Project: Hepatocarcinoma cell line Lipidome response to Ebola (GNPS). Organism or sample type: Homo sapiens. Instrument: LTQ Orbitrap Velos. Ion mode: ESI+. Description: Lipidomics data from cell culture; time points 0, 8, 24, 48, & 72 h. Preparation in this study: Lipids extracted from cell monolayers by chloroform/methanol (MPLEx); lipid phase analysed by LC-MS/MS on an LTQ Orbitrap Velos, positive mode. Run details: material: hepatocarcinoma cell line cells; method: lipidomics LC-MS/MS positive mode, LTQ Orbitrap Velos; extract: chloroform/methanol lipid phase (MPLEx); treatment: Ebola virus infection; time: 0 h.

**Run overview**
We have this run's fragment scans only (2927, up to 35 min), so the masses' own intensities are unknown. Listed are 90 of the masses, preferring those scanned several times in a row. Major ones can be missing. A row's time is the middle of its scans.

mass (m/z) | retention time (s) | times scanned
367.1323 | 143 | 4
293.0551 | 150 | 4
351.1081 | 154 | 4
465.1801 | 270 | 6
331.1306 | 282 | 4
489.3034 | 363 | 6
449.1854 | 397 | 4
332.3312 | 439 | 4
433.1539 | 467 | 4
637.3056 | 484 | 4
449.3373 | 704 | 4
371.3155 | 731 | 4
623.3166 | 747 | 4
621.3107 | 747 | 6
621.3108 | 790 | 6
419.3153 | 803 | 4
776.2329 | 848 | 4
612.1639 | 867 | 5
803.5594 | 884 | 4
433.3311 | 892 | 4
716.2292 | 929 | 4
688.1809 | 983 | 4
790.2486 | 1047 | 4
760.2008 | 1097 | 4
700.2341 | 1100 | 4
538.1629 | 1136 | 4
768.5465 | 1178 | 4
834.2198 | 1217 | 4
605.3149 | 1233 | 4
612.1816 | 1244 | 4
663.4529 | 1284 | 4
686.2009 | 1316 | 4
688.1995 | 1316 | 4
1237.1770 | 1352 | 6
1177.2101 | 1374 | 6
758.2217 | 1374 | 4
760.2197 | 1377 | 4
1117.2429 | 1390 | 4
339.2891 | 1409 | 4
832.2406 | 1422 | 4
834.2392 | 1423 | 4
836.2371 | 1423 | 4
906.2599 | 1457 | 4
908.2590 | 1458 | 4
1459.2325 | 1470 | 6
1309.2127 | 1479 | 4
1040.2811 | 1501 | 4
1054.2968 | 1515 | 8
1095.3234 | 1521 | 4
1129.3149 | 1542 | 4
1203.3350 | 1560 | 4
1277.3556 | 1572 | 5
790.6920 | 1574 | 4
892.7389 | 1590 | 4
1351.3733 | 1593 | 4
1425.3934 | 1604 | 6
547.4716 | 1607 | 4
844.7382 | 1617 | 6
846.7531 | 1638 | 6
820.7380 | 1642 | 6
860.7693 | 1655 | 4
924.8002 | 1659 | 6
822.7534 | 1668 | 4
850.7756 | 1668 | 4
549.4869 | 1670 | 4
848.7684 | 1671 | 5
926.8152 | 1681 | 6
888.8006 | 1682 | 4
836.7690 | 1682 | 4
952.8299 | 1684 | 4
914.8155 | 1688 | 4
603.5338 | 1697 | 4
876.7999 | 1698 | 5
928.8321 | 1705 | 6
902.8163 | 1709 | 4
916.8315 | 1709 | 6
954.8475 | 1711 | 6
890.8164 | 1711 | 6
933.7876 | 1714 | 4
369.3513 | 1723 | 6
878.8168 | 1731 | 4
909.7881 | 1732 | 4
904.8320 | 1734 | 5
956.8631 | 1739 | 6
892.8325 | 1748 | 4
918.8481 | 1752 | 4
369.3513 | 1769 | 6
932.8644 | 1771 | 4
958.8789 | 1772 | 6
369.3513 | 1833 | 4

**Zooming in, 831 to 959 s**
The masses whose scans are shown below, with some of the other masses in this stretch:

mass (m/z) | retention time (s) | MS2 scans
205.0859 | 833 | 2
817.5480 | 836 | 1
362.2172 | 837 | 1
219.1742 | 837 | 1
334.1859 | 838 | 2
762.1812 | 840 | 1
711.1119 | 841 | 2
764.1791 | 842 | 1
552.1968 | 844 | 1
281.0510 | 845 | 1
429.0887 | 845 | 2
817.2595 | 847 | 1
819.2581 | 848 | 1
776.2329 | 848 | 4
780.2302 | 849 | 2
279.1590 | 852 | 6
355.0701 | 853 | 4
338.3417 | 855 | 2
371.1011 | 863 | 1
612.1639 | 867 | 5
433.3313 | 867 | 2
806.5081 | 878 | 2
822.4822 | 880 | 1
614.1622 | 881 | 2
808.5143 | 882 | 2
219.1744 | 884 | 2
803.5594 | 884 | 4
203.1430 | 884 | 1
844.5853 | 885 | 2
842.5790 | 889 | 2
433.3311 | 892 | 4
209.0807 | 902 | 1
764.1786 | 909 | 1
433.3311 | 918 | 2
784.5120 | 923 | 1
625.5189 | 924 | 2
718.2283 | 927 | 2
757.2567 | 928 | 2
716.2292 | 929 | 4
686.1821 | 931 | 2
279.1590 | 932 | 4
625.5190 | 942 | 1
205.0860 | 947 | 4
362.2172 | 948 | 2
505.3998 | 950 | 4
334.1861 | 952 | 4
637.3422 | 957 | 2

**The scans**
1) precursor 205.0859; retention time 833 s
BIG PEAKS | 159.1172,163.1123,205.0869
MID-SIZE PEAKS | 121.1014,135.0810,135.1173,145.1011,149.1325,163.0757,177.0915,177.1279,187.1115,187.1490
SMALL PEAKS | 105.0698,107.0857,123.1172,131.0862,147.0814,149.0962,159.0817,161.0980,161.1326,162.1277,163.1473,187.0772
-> Ion formula probably C12H13O3+. This scan alone may not settle the call.

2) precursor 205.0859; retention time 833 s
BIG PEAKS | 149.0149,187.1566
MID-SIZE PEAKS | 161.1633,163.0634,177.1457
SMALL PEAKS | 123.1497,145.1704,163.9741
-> Ion formula probably C12H13O3+. This scan alone may not settle the call. Some main peaks are unassigned, so the spectrum may be mixed.

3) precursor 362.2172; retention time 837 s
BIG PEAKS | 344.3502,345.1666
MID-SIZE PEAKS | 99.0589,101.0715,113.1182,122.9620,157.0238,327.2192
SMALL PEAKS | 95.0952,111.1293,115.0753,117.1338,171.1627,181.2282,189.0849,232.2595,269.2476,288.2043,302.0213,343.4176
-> The ion is C17H32NO7+. This scan alone may not settle the call. Some main peaks are unassigned, so the spectrum may be mixed.

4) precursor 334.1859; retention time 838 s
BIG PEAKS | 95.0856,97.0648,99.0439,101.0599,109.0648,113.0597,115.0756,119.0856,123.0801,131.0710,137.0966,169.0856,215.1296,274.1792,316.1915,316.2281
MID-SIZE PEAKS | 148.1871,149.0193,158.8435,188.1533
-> Ranked ion formulas (unconfirmed): C15H28NO7+ 0.62. Under C15H28NO7+: assigned ions: 169.0856 C9H13O3+, 137.0966 C9H13O+, 131.0710 C6H11O3+, 123.0801 C8H11O+, 119.0856 C9H11+, 115.0756 C6H11O2+, 113.0597 C6H9O2+, 109.0648 C7H9O+, 101.0599 C5H9O2+, 99.0439 C5H7O2+, 97.0648 C6H9O+, 95.0856 C7H11+.

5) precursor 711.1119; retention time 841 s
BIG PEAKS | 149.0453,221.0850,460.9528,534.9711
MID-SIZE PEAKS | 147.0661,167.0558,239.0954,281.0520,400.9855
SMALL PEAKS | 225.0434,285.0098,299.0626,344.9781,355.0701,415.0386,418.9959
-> Likely siloxane background ion.

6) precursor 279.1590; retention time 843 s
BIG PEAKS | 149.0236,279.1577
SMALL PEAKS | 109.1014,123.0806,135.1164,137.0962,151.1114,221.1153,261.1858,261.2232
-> Likely formula C16H22O4 ([M+H]+, ion C16H23O4+).
Fragment ions:
- m/z 279.1577 C16H23O4+ (precursor)
- m/z 151.1114 C10H15O+
- m/z 149.0236 C8H5O3+
- m/z 137.0962 C9H13O+
- m/z 135.1164 C10H15+
- m/z 123.0806 C8H11O+
- m/z 109.1014 C8H13+

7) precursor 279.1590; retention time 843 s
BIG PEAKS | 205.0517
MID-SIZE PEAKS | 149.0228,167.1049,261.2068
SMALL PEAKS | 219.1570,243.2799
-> The ion is C16H23O4+. This scan alone may not settle the call. Some main peaks are unassigned, so the spectrum may be mixed.

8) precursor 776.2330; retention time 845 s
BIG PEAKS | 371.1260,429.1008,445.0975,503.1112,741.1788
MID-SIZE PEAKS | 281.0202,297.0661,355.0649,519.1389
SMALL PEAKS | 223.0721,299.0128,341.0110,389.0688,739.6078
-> Likely siloxane background ion. This scan alone may not settle the call.

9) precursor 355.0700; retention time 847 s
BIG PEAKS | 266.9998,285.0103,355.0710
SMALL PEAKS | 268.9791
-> Likely siloxane background ion.

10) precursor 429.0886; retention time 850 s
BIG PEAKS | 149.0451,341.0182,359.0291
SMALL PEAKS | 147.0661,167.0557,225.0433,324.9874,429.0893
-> Likely siloxane background ion.

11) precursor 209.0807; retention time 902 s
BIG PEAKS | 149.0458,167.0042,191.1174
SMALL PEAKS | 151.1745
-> Ion formula probably C11H13O4+. Some main peaks are unassigned, so the spectrum may be mixed.

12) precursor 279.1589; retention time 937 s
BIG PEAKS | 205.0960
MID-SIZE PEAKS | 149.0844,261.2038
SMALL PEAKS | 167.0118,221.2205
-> The ion is C16H23O4+. This scan alone may not settle the call. Some main peaks are unassigned, so the spectrum may be mixed.

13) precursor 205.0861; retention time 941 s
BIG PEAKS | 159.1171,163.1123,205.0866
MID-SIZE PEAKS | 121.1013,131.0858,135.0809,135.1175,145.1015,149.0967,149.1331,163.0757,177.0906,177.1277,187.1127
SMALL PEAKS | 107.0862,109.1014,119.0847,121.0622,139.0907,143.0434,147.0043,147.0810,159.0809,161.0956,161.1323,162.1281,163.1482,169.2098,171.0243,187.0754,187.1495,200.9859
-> Ion formula probably C12H13O3+. This scan alone may not settle the call.

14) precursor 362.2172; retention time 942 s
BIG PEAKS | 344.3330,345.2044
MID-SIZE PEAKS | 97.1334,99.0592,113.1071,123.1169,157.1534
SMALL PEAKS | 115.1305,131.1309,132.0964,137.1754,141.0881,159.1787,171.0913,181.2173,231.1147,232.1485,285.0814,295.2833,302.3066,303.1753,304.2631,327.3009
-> The ion is C17H32NO7+. This scan alone may not settle the call. Some main peaks are unassigned, so the spectrum may be mixed.

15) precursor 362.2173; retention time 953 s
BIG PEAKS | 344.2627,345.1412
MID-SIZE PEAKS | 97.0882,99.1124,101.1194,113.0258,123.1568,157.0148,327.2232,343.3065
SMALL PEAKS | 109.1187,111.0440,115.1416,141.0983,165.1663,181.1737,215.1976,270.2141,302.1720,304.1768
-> The ion is C17H32NO7+. This scan alone may not settle the call. Some main peaks are unassigned, so the spectrum may be mixed.

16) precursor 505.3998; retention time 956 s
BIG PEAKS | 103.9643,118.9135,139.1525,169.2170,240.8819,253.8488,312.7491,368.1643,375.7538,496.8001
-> Ion formula probably C30H53N2O4+. This scan alone may not settle the call.

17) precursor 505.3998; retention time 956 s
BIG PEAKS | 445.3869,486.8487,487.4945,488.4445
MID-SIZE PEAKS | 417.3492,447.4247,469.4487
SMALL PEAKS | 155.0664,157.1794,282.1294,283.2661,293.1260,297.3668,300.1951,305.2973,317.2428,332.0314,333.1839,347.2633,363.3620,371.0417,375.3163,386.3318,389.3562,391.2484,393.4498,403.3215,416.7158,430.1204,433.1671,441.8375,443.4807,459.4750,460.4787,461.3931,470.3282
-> Ion formula probably C30H53N2O4+. This scan alone may not settle the call. Some main peaks are unassigned, so the spectrum may be mixed.

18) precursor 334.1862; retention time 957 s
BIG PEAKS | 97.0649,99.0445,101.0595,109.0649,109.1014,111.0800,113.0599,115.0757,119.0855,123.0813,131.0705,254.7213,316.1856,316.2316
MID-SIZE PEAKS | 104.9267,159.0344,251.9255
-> Ion formula probably C15H28NO7+. This spectrum alone may not be enough to confirm it.
Fragment ions:
- m/z 131.0705 C6H11O3+
- m/z 123.0813 C8H11O+
- m/z 119.0855 C9H11+
- m/z 115.0757 C6H11O2+
- m/z 113.0599 C6H9O2+
- m/z 111.0800 C7H11O+
- m/z 109.1014 C8H13+
- m/z 109.0649 C7H9O+
- m/z 101.0595 C5H9O2+
- m/z 99.0445 C5H7O2+
- m/z 97.0649 C6H9O+

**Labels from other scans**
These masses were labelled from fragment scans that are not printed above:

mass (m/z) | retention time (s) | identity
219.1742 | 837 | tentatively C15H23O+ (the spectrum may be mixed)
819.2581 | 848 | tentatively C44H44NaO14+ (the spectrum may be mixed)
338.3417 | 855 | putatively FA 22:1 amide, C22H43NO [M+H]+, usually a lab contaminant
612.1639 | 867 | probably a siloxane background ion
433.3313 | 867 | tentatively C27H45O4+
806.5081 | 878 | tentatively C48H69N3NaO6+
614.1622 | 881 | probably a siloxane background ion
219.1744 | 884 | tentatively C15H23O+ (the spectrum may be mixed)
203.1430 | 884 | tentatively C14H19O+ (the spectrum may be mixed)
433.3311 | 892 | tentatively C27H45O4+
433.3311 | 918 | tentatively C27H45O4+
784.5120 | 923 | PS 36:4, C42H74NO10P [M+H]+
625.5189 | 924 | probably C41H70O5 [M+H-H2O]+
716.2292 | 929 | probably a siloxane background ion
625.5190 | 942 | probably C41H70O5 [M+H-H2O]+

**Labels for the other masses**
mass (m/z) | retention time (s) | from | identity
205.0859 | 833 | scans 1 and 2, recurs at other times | tentatively C12H13O3+ (perhaps background, or a peak's tail)
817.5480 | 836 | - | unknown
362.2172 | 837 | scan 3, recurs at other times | probably C17H32NO7+ (the spectrum may be mixed) (perhaps background, or a peak's tail)
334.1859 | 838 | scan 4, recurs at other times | unknown (perhaps background, or a peak's tail)
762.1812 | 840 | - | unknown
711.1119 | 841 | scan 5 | probably a siloxane background ion
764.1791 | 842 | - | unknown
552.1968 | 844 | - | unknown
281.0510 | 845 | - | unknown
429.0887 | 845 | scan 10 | probably a siloxane background ion
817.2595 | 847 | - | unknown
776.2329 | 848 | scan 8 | probably a siloxane background ion
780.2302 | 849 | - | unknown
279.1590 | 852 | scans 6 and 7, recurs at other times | probably C16H22O4 [M+H]+ (perhaps background, or a peak's tail)
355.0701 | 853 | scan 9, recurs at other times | probably a siloxane background ion (perhaps background, or a peak's tail)
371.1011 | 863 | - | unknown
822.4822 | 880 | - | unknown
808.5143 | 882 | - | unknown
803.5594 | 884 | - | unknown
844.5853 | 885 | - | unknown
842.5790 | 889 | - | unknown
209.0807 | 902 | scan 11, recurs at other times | tentatively C11H13O4+ (the spectrum may be mixed) (perhaps background, or a peak's tail)
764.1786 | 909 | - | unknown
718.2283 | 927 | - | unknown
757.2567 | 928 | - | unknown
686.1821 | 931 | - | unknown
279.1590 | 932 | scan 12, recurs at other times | probably C16H23O4+ (the spectrum may be mixed) (perhaps background, or a peak's tail)
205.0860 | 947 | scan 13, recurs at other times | tentatively C12H13O3+ (perhaps background, or a peak's tail)
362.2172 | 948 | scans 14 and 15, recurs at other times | probably C17H32NO7+ (the spectrum may be mixed) (perhaps background, or a peak's tail)
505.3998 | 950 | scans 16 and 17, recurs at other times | tentatively C30H53N2O4+ (perhaps background, or a peak's tail)
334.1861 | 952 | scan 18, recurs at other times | tentatively C15H28NO7+ (perhaps background, or a peak's tail)
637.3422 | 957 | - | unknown